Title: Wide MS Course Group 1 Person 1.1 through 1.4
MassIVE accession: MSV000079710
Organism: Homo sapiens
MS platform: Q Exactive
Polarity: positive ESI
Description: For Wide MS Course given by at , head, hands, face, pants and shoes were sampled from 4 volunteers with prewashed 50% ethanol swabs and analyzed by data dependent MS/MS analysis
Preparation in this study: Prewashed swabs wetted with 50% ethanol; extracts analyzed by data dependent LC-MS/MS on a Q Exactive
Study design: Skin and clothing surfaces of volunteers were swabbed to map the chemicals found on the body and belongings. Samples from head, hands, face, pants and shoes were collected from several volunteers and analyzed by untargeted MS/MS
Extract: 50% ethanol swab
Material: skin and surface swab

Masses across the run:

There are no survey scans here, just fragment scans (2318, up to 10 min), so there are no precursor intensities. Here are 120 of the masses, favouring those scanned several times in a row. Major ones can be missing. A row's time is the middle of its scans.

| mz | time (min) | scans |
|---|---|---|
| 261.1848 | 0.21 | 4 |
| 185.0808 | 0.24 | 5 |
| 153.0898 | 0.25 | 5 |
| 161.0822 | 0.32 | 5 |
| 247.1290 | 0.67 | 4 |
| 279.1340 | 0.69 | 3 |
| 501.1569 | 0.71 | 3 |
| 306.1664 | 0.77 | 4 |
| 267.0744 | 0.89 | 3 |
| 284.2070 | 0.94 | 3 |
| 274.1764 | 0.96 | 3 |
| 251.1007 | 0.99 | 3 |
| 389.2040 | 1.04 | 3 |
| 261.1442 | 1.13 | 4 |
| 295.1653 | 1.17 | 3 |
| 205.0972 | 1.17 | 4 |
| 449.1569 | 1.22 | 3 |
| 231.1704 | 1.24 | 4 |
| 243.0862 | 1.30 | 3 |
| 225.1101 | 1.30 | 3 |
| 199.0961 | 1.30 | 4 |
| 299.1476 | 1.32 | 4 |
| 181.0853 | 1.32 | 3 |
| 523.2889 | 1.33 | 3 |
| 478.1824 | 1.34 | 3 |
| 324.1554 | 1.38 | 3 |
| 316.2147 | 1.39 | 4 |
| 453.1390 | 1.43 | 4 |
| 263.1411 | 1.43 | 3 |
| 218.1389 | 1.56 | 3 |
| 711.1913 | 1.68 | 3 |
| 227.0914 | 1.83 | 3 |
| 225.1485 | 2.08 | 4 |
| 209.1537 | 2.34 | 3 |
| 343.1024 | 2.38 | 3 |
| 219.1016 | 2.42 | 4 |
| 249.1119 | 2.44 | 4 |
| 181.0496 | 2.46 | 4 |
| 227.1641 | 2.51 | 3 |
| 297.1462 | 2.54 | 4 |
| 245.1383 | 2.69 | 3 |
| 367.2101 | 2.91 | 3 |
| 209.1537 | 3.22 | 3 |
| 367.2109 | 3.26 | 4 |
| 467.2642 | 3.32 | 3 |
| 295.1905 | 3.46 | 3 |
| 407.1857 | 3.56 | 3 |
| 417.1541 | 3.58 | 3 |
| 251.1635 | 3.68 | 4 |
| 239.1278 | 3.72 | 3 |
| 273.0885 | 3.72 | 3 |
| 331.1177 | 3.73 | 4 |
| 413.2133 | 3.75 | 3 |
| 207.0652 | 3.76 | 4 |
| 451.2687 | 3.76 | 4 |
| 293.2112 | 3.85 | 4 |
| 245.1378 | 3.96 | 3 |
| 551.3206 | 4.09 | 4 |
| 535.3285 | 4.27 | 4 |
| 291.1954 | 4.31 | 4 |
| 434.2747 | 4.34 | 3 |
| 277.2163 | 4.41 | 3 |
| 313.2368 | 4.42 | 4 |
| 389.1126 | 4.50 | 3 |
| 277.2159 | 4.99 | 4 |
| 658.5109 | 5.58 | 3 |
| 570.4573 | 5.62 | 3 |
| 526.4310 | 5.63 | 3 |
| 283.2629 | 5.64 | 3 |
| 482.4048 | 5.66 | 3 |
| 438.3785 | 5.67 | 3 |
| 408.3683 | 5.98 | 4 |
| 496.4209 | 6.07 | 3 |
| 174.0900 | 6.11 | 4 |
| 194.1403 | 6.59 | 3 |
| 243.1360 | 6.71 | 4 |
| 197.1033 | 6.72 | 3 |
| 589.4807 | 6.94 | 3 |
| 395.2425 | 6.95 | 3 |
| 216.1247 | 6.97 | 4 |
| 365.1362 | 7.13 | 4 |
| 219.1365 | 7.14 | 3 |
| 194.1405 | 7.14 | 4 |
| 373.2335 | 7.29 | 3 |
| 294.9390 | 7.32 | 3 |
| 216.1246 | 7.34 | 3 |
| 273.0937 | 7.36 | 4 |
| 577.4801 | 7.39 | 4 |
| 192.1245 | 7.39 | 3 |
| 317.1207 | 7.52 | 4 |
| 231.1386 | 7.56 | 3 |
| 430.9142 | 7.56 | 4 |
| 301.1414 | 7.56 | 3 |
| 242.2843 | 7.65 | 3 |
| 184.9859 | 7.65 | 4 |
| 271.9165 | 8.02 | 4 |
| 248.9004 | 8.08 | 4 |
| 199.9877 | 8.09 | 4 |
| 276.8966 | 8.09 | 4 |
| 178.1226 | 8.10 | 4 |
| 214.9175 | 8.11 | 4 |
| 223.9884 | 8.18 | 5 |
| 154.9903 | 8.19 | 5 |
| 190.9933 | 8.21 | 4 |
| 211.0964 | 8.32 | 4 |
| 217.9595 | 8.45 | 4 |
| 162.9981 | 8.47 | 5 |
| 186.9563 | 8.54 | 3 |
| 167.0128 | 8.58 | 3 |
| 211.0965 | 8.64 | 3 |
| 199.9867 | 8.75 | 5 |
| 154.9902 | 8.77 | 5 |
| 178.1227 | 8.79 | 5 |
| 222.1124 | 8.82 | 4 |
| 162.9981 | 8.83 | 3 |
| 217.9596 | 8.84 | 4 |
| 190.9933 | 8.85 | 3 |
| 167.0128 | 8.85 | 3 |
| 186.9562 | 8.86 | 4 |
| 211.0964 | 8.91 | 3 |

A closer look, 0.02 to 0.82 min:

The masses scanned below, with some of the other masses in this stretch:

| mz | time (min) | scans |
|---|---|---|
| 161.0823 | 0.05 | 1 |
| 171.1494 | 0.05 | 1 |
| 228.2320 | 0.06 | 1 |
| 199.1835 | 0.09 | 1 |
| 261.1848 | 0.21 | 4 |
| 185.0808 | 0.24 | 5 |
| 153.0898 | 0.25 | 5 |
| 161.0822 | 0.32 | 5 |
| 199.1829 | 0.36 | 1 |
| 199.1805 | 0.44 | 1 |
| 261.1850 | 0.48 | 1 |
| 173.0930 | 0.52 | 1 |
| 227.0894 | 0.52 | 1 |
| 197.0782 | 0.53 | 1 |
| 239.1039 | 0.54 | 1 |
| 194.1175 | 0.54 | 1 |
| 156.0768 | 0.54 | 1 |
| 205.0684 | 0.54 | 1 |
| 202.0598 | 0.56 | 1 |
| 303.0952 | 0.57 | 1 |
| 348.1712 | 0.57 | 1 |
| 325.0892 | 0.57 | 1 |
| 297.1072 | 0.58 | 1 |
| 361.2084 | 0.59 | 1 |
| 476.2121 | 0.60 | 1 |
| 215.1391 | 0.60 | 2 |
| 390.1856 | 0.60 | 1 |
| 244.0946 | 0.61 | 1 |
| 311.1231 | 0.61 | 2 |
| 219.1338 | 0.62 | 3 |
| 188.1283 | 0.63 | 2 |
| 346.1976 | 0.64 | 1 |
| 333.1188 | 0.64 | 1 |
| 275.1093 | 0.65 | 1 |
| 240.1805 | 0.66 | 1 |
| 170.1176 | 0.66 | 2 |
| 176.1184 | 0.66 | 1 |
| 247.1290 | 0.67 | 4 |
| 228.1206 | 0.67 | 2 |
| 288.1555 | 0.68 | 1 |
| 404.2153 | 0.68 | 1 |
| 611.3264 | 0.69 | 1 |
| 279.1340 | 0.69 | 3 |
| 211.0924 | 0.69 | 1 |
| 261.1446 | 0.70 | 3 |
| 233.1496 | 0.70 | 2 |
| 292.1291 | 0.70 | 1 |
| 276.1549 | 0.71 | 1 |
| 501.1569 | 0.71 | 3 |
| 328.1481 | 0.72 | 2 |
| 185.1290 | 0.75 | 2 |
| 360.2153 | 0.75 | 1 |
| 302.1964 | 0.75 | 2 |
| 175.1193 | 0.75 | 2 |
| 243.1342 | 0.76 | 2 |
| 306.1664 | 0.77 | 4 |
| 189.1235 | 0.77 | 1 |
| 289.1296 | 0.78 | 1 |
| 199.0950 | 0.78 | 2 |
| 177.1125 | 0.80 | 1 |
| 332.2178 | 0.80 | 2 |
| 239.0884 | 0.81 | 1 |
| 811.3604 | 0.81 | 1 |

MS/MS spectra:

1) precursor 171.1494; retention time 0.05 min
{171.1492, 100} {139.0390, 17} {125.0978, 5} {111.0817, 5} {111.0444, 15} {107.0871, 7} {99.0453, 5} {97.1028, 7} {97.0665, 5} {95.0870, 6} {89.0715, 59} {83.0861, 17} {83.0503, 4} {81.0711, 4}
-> Likely formula C9H18N2O ([M+H]+, ion C9H19N2O+). Confidence 0.89.
Possible structures for C9H18N2O [M+H]+ (probability):
25% 3-Cyclohexyl-1,1-dimethylurea, CN(C)C(=O)NC1CCCCC1
5% 1-Cyclohexyl-3-ethylurea, CCNC(=O)NC1CCCCC1
70% something else
Fragment ions:
83.0861 C6H11+ loss of C3H8N2O
89.0715 C3H9N2O+ loss of C6H10
171.1492 precursor

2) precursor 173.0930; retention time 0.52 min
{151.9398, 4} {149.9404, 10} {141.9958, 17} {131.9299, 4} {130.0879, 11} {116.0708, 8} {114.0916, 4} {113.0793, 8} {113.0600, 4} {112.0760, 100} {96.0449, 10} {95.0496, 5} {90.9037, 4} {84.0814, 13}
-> Likely formula C7H12N2O3 ([M+H]+, ion C7H13N2O3+). Confidence 0.85.
Fragment ions:
84.0814 C5H10N+ loss of C2H3NO3
95.0496 C6H7O+ loss of CH6N2O2
96.0449 C5H6NO+ loss of C2H7NO2
112.0760 C6H10NO+ loss of CH3NO2
113.0600 C6H9O2+ loss of CH4N2O
116.0708 C5H10NO2+ loss of C2H3NO

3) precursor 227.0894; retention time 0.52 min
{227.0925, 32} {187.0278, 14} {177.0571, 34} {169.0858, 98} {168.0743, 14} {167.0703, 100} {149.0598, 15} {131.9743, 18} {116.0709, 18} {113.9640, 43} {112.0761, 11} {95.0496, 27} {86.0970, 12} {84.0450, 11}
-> Small ions: 116.0709 C5H10NO2+, 84.0450 C4H6NO+. No formula scored well. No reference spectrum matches.

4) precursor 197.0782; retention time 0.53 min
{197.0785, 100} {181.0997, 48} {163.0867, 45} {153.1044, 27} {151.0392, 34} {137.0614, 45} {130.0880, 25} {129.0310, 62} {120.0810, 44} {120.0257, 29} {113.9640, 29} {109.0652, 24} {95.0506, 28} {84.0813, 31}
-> Small ions: 120.0810 C8H10N+. Possible markers: 120.0810 (phenylalanine immonium). No formula scored well. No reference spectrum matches.

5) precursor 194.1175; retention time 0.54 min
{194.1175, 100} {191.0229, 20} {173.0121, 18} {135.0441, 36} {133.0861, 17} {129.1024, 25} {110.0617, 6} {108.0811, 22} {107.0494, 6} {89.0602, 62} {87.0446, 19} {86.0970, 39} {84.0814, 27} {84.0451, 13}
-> Likely formula C11H15NO2 ([M+H]+, ion C11H16NO2+). Confidence 0.81.
Fragment ions:
84.0451 C4H6NO+ loss of C7H10O
84.0814 C5H10N+ loss of C6H6O2
86.0970 C5H12N+ loss of C6H4O2
87.0446 C4H7O2+ loss of C7H9N
107.0494 C7H7O+ loss of C4H9NO
108.0811 C7H10N+ loss of C4H6O2
135.0441 C8H7O2+ loss of C3H9N
194.1175 precursor

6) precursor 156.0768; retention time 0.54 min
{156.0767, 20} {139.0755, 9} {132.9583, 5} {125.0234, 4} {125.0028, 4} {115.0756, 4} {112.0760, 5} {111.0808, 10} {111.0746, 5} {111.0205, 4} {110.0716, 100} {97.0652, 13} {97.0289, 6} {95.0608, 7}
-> Likely histidine, NC(Cc1c[nH]cn1)C(=O)O (C6H9N3O2, [M+H]+). Confidence 0.77.
Possible structures for C6H9N3O2 [M+H]+ (probability):
77% histidine, NC(Cc1c[nH]cn1)C(=O)O
4% 2-(2-amino-1H-imidazol-5-yl)propanoic acid, CC(C(=O)O)c1cnc(N)[nH]1
19% something else
Fragment ions:
95.0608 C5H7N2+ loss of CH3NO2
97.0289 C5H5O2+ loss of CH5N3
110.0716 C5H8N3+ histidine immonium
156.0767 precursor

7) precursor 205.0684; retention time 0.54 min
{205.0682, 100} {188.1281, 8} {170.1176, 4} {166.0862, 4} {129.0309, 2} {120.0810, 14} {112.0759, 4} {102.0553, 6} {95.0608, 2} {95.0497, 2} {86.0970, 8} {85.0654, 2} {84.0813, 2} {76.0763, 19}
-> Small ions: 112.0759 C6H10NO+, 102.0553 C4H8NO2+, 95.0608 C5H7N2+, 95.0497 C6H7O+, 84.0813 C5H10N+. No formula scored well. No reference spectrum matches.

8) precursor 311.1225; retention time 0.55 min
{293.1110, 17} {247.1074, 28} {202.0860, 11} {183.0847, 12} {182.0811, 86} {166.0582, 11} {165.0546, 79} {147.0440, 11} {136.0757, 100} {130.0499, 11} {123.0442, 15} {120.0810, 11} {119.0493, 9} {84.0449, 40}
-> Likely Glutamyltyrosine, NC(CCC(=O)NC(Cc1ccc(O)cc1)C(=O)O)C(=O)O (C14H18N2O6, [M+H]+). Confidence 0.86.
Possible structures for C14H18N2O6 [M+H]+ (probability):
86% Glutamyltyrosine, NC(CCC(=O)NC(Cc1ccc(O)cc1)C(=O)O)C(=O)O
14% something else
Fragment ions:
84.0449 C4H6NO+
119.0493 C8H7O+ loss of C6H12N2O5
120.0810 C8H10N+ phenylalanine immonium
123.0442 C7H7O2+ loss of C7H12N2O4
130.0499 C5H8NO3+ from *C(=O)CCC(N)C(=O)O
136.0757 C8H10NO+ tyrosine immonium
147.0440 C9H7O2+ loss of C5H12N2O4
165.0546 C9H9O3+ from *C(Cc1ccc(O)cc1)C(=O)O
182.0811 C9H12NO3+ from *NC(Cc1ccc(O)cc1)C(=O)O
202.0860 C12H12NO2+ loss of C2H7NO4
247.1074 C13H15N2O3+ loss of CH2O2 + H2O

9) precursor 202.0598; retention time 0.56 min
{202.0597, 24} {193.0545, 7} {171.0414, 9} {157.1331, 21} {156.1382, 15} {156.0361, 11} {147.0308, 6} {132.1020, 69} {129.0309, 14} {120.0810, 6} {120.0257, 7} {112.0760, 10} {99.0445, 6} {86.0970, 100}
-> Small ions: 99.0445 C5H7O2+. No formula scored well. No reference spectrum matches.

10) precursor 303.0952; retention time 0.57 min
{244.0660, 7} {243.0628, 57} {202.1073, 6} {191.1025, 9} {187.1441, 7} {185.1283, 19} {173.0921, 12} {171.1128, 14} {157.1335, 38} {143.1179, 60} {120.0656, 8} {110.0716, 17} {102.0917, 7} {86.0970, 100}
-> Tentatively H-phe-asp-oh, NC(Cc1ccccc1)C(=O)NC(CC(=O)O)C(=O)O or a related isomer (C13H16N2O5, [M+Na]+). This ion alone may not settle the call. Confidence 0.65.
Fragment ions:
86.0970 C5H12N+
102.0917 C5H12NO+
120.0656 C4H10NO3+ loss of C9H6NNaO2
173.0921 C7H13N2O3+ loss of C6H3NaO2
243.0628 C12H12NaO4+ loss of CH4N2O

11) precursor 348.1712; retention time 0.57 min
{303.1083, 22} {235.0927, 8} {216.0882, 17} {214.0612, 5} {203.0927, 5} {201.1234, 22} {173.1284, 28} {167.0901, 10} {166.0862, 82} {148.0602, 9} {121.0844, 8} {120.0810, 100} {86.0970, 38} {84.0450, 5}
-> Small ions: 120.0810 C8H10N+, 86.0970 C5H12N+, 84.0450 C4H6NO+. Possible markers: 120.0810 (phenylalanine immonium), 86.0970 (leucine or isoleucine immonium). No formula scored well. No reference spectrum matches.

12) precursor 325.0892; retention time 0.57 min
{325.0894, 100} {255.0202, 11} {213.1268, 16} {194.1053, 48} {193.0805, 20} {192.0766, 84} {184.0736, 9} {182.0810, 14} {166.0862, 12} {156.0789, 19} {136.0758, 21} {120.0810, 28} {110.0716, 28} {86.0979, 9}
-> Small ions: 136.0758 C8H10NO+, 120.0810 C8H10N+. Possible markers: 136.0758 (tyrosine immonium), 120.0810 (phenylalanine immonium). No formula scored well. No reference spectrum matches.

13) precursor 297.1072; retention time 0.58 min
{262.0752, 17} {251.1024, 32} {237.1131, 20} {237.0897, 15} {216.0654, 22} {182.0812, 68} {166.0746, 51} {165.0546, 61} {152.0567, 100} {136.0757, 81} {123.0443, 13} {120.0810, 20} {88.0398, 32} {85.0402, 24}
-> Ion formula C13H17N2O6+; adduct and structure open. Confidence 1.00. Class: Carboxylic acids and derivatives.
Fragment ions:
85.0402 C3H5N2O+
88.0398 C3H6NO2+
120.0810 C8H10N+ loss of C5H7NO6
123.0443 C7H7O2+ loss of C6H10N2O4
136.0757 C8H10NO+ loss of C5H7NO5
165.0546 C9H9O3+ loss of C4H8N2O3
166.0746 C8H10N2O2+•
182.0812 C9H12NO3+ loss of C4H5NO3
216.0654 C12H10NO3+
251.1024 C12H15N2O4+ loss of CH2O2

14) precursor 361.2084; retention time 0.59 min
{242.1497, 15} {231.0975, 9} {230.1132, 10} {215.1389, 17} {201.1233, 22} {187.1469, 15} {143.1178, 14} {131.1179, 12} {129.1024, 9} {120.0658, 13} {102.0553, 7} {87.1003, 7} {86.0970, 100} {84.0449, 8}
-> Tentatively Leu-Gln-Thr, CC(C)CC(N)C(=O)NC(CCC(N)=O)C(=O)NC(C(=O)O)C(C)O or a related isomer (C15H28N4O6, [M+H]+). Confidence 0.52.
Possible structures for C15H28N4O6 [M+H]+ (probability):
33% Leu-Gln-Thr, CC(C)CC(N)C(=O)NC(CCC(N)=O)C(=O)NC(C(=O)O)C(C)O
5% Leu-Thr-Gln, CC(C)CC(N)C(=O)NC(C(=O)NC(CCC(N)=O)C(=O)O)C(C)O
5% Ile-Gln-Thr, CCC(C)C(N)C(=O)NC(CCC(N)=O)C(=O)NC(C(=O)O)C(C)O
57% something else
Fragment ions:
84.0449 C4H6NO+
86.0970 C5H12N+
102.0553 C4H8NO2+
120.0658 C4H10NO3+
129.1024 C6H13N2O+
131.1179 C6H15N2O+
143.1178 C7H15N2O+
201.1233 C9H17N2O3+ loss of C6H12N2O3
215.1389 C10H19N2O3+ loss of C5H10N2O3
230.1132 C9H16N3O4+ loss of C6H13NO2
231.0975 C9H15N2O5+ loss of C6H14N2O
242.1497 C11H20N3O3+ loss of C4H9NO3

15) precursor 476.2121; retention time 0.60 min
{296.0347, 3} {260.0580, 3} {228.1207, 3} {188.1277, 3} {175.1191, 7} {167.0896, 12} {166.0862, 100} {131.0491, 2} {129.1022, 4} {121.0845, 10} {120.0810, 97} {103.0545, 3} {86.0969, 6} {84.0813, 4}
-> Small ions: 120.0810 C8H10N+, 86.0969 C5H12N+. Possible markers: 120.0810 (phenylalanine immonium). No formula scored well. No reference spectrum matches.

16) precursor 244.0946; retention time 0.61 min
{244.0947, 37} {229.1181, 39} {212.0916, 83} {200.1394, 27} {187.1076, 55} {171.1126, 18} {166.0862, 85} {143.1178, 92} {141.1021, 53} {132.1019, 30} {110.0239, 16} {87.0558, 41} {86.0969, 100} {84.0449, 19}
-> Tentative composition C9H19KNO4+. This ion alone may not settle the call. Some main peaks are unassigned, so the spectrum may be mixed.

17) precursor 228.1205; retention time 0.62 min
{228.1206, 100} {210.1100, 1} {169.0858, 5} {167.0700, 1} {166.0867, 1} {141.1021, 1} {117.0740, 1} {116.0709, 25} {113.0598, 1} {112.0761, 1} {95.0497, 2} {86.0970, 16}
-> Likely formula C9H19NO4 ([M+Na]+, ion C9H19NNaO4+). This ion alone may not settle the call. Confidence 0.71.
Fragment ions:
86.0970 C5H12N+ loss of C4H7NaO4
95.0497 C6H7O+
116.0709 C5H10NO2+ loss of C4H9NaO2
169.0858 C9H13O3+
210.1100 C9H17NNaO3+ loss of H2O
228.1206 precursor

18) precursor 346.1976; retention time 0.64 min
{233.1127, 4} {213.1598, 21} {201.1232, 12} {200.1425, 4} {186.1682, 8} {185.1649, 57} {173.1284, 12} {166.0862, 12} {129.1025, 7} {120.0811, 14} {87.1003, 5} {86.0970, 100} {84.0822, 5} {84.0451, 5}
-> Likely formula C15H27N3O6 ([M+H]+, ion C15H28N3O6+). Confidence 0.92. Class: Polypeptides.
Possible structures for C15H27N3O6 [M+H]+ (probability):
11% Val-Leu-Asp, CC(C)CC(NC(=O)C(N)C(C)C)C(=O)NC(CC(=O)O)C(=O)O
5% Val-Ile-Asp, CCC(C)C(NC(=O)C(N)C(C)C)C(=O)NC(CC(=O)O)C(=O)O
3% Leu-Val-Asp, CC(C)CC(N)C(=O)NC(C(=O)NC(CC(=O)O)C(=O)O)C(C)C
81% something else
Fragment ions:
84.0451 C4H6NO+
86.0970 C5H12N+
120.0811 C8H10N+
129.1025 C6H13N2O+
166.0862 C9H12NO2+ loss of C6H16N2O4
173.1284 C8H17N2O2+ loss of C7H11NO4
185.1649 C10H21N2O+ loss of C5H7NO5
200.1425 C14H18N+
201.1232 C9H17N2O3+ loss of C6H11NO3
213.1598 C11H21N2O2+ loss of C4H7NO4
233.1127 C9H17N2O5+ loss of C6H11NO

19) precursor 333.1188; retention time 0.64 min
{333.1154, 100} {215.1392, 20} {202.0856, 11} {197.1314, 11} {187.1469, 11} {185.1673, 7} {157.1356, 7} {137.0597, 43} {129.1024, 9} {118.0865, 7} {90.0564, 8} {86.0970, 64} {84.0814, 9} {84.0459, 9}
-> Small ions: 129.1024 C6H13N2O+, 118.0865 C5H12NO2+, 86.0970 C5H12N+, 84.0814 C5H10N+. Possible markers: 86.0970 (leucine or isoleucine immonium). No formula scored well. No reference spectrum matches.

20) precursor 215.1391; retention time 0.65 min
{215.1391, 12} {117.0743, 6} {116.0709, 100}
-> Likely formula C10H18N2O3 ([M+H]+, ion C10H19N2O3+). A better scan would help confirm this. Confidence 0.74.
Fragment ions:
116.0709 C5H10NO2+ loss of C5H9NO
215.1391 precursor

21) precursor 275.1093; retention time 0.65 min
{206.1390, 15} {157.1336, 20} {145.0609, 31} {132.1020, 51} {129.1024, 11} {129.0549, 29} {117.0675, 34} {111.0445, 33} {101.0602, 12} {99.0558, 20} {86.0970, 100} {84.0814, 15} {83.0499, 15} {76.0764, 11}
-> Small ions: 111.0445 C6H7O2+, 101.0602 C5H9O2+, 83.0499 C5H7O+. No formula scored well. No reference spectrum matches.

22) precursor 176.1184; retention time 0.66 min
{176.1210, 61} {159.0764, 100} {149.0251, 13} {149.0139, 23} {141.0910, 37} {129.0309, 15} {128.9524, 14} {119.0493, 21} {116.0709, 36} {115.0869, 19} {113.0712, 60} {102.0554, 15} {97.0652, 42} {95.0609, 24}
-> Small ions: 97.0652 C6H9O+, 95.0609 C5H7N2+. No formula scored well. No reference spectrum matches.

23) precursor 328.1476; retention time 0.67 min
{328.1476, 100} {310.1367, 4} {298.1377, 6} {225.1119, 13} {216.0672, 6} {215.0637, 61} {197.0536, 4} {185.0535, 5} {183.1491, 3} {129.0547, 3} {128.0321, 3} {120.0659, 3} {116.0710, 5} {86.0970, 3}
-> Tentative composition C12H23N3NaO6+. Confidence 0.51.
Fragment ions:
86.0970 C5H12N+
116.0710 C5H10NO2+
120.0659 C4H10NO3+
128.0321 C3H7NNaO3+
129.0547 C6H9O3+ loss of C6H14N3NaO3
183.1491 C10H19N2O+ loss of C2H4NNaO5
185.0535 C5H10N2NaO4+ loss of C7H13NO2
197.0536 C6H10N2NaO4+ loss of C6H13NO2
215.0637 C6H12N2NaO5+ loss of C6H11NO
225.1119 C10H15N3O3+•
298.1377 C11H21N3NaO5+ loss of CH2O
310.1367 C12H21N3NaO5+ loss of H2O
328.1476 precursor

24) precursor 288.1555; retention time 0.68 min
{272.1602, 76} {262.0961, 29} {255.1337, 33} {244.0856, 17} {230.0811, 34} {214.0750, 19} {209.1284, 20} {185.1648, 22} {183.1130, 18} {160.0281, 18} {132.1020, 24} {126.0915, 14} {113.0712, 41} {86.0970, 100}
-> Tentative composition C12H22N3O5+. This ion alone may not settle the call. Confidence 0.69.
Fragment ions:
86.0970 C5H12N+
113.0712 C5H9N2O+ loss of C7H13NO4
126.0915 C7H12NO+ loss of C5H10N2O4
132.1020 C6H14NO2+ loss of C6H8N2O3
183.1130 C9H15N2O2+ loss of C3H7NO3
185.1648 C10H21N2O+ loss of C2HNO4
209.1284 C11H17N2O2+ loss of CH5NO3

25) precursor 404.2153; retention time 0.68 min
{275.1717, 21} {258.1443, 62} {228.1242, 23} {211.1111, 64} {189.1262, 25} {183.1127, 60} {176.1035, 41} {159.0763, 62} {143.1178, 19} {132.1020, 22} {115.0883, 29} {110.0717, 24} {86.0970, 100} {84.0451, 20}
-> Tentatively CC(C)C(NC(=O)C(N)CCC(=O)O)C(=O)NC(CCCNC(N)=O)C(=O)O or a related isomer (C16H29N5O7, [M+H]+). Confidence 0.63.
Fragment ions:
84.0451 C4H6NO+
86.0970 C5H12N+
110.0717 C5H8N3+
132.1020 C6H14NO2+
143.1178 C7H15N2O+
159.0763 C6H11N2O3+
176.1035 C6H14N3O3+
183.1127 C9H15N2O2+
189.1262 C11H15N3+•
228.1242 C11H18NO4+ loss of C5H12N4O3
258.1443 C11H20N3O4+ loss of C5H10N2O3
275.1717 C11H23N4O4+ loss of C5H7NO3

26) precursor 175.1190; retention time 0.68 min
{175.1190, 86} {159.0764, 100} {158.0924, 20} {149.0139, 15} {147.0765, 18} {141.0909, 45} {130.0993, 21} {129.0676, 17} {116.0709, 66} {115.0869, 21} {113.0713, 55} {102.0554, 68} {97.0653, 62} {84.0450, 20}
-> Likely formula C6H14N4O2 ([M+H]+, ion C6H15N4O2+).

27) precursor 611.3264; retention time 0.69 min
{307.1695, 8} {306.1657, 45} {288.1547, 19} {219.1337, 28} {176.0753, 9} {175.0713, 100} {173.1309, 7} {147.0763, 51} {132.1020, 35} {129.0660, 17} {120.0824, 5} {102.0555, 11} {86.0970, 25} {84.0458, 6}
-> Small ions: 147.0763 C5H11N2O3+, 132.1020 C6H14NO2+, 129.0660 C5H9N2O2+, 102.0555 C4H8NO2+, 86.0970 C5H12N+. Possible markers: 86.0970 (leucine or isoleucine immonium). No formula scored well. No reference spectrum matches.

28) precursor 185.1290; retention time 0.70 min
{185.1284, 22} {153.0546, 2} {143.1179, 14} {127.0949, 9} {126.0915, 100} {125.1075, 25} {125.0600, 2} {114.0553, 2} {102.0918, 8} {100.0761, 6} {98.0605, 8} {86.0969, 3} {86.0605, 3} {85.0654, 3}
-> Likely formula C9H16N2O2 ([M+H]+, ion C9H17N2O2+). Confidence 0.81.
Possible structures for C9H16N2O2 [M+H]+ (probability):
47% N-[3-(2-oxopyrrolidin-1-yl)propyl]acetamide, CC(=O)NCCCN1CCCC1=O
53% something else
Fragment ions:
98.0605 C5H8NO+ loss of C4H9NO
100.0761 C5H10NO+ loss of C4H7NO
102.0918 C5H12NO+ loss of C4H5NO
125.1075 C7H13N2+ loss of C2H4O2
126.0915 C7H12NO+ loss of C2H5NO
143.1179 C7H15N2O+ loss of C2H2O
185.1284 precursor

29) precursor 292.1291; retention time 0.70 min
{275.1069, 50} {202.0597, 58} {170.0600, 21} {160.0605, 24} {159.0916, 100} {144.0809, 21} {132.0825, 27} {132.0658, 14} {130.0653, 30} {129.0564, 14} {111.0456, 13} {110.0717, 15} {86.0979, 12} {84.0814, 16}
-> Tentatively Trp-Ser, NC(Cc1c[nH]c2ccccc12)C(=O)NC(CO)C(=O)O or a related isomer (C14H17N3O4, [M+H]+). Confidence 0.57.
Fragment ions:
84.0814 C5H10N+
110.0717 C5H8N3+ loss of C9H10O4
129.0564 C9H7N+•
130.0653 C9H8N+ loss of C5H10N2O4
132.0658 C5H10NO3+ loss of C9H8N2O
144.0809 C10H10N+ loss of C4H8N2O4
159.0916 C10H11N2+ loss of C4H7NO4
160.0605 C6H10NO4+ loss of C8H8N2
170.0600 C11H8NO+ loss of C3H10N2O3

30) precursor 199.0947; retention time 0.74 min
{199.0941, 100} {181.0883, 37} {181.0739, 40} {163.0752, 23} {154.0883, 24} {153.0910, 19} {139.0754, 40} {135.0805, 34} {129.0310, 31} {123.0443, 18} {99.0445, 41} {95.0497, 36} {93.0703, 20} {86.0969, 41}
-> Small ions: 135.0805 C9H11O+, 123.0443 C7H7O2+. No formula scored well. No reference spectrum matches.

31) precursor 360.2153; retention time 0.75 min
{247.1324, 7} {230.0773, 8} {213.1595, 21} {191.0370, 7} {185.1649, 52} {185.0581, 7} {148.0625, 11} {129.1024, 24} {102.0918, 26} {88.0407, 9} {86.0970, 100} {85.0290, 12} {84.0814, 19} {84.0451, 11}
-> Likely formula C16H29N3O6 ([M+H]+, ion C16H30N3O6+). Confidence 0.92.
Possible structures for C16H29N3O6 [M+H]+ (probability):
18% Leu-Val-Glu, CC(C)CC(N)C(=O)NC(C(=O)NC(CCC(=O)O)C(=O)O)C(C)C
9% Ile-Val-Glu, CCC(C)C(N)C(=O)NC(C(=O)NC(CCC(=O)O)C(=O)O)C(C)C
4% Val-Leu-Glu, CC(C)CC(NC(=O)C(N)C(C)C)C(=O)NC(CCC(=O)O)C(=O)O
69% something else
Fragment ions:
84.0451 C4H6NO+
84.0814 C5H10N+
85.0290 C4H5O2+
86.0970 C5H12N+
102.0918 C5H12NO+
129.1024 C6H13N2O+
148.0625 C8H8N2O+•
185.1649 C10H21N2O+ loss of C6H9NO5
213.1595 C11H21N2O2+ loss of C5H9NO4
230.0773 C8H12N3O5+ loss of C8H18O
247.1324 C15H19O3+

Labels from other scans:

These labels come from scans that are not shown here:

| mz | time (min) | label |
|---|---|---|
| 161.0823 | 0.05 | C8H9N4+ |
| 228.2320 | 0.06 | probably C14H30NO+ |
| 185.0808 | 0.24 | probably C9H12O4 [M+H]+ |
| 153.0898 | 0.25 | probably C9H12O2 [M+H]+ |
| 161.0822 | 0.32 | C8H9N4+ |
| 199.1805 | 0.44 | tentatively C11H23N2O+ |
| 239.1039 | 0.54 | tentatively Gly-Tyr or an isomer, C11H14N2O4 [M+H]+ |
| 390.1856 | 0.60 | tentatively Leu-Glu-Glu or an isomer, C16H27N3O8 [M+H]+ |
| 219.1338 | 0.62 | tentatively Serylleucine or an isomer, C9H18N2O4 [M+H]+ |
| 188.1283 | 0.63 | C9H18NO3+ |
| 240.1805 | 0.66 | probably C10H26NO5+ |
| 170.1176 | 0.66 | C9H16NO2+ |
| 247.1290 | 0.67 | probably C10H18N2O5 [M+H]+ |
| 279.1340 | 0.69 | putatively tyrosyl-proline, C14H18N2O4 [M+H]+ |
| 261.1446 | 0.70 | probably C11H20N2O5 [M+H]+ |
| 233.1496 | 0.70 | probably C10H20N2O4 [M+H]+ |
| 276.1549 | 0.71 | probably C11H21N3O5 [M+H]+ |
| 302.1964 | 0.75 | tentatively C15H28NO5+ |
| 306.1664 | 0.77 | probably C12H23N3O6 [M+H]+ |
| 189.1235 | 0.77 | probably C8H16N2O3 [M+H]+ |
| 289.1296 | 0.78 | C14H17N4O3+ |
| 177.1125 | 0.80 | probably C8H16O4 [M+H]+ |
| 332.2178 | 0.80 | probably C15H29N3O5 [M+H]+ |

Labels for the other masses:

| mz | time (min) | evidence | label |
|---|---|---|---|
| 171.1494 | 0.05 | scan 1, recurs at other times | probably C9H18N2O [M+H]+ (perhaps background, or a peak's tail) |
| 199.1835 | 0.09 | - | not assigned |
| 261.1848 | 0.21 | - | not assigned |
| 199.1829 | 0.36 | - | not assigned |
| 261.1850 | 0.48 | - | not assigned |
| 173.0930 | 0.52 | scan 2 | probably C7H12N2O3 [M+H]+ |
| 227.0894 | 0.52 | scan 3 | not assigned |
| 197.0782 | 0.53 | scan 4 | not assigned |
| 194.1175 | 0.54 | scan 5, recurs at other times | probably C11H15NO2 [M+H]+ (perhaps background, or a peak's tail) |
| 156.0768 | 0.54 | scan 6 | likely histidine, C6H9N3O2 [M+H]+ |
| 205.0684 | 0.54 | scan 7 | not assigned |
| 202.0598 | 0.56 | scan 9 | not assigned |
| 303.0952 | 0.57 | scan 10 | tentatively H-phe-asp-oh or an isomer, C13H16N2O5 [M+Na]+ |
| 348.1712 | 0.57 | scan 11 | not assigned |
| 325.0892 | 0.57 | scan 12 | not assigned |
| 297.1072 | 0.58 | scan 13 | C13H17N2O6+ |
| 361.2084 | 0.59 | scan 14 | tentatively Leu-Gln-Thr or an isomer, C15H28N4O6 [M+H]+ |
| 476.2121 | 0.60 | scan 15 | not assigned |
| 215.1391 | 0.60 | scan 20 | probably C10H18N2O3 [M+H]+ |
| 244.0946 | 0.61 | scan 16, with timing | probably [M+K]+ of the molecule that gives 228.1206 (C9H19NO4) |
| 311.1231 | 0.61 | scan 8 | likely Glutamyltyrosine, C14H18N2O6 [M+H]+ |
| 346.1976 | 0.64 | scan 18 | probably C15H27N3O6 [M+H]+ |
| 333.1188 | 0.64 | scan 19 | not assigned |
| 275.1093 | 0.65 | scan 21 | not assigned |
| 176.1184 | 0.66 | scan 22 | not assigned |
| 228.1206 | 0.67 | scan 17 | probably C9H19NO4 [M+Na]+ |
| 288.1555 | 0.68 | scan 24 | tentatively C12H22N3O5+ |
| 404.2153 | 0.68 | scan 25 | tentatively CC(C)C(NC(=O)C(N)CCC(=O)O)C(=O)NC(CCCNC(N)=O)C(=O)O or an isomer, C16H29N5O7 [M+H]+ |
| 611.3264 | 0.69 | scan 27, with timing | probably [2M+H]+ of the molecule that gives 306.1664 (C12H23N3O6) |
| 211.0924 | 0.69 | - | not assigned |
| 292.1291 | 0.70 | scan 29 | tentatively Trp-Ser or an isomer, C14H17N3O4 [M+H]+ |
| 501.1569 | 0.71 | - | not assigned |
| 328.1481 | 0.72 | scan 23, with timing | probably [M+Na]+ of the molecule that gives 306.1664 (C12H23N3O6) |
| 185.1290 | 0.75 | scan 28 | probably C9H16N2O2 [M+H]+ |
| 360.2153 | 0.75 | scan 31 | probably C16H29N3O6 [M+H]+ |
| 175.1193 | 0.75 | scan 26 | probably C6H14N4O2 [M+H]+ |
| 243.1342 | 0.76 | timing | probably [M+H-H2O]+ of the molecule that gives 261.1446 (C11H20N2O5) |
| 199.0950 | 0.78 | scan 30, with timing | probably [M+Na]+ of the molecule that gives 177.1125 (C8H16O4) |
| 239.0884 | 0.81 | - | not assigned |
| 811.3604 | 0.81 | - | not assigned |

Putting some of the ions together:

- At 0.67 min, 2 masses probably come from one molecule, C9H19NO4: 228.1206 [M+Na]+ and 244.0946 [M+K]+.
- At 0.70 min, 2 masses probably come from one molecule, C11H20N2O5: 261.1446 [M+H]+ and 243.1342 [M+H-H2O]+.
- At 0.77 min, 3 masses probably come from one molecule, C12H23N3O6: 306.1664 [M+H]+, 328.1481 [M+Na]+ and 611.3264 [2M+H]+.
- At 0.80 min, 2 masses probably come from one molecule, C8H16O4: 177.1125 [M+H]+ and 199.0950 [M+Na]+.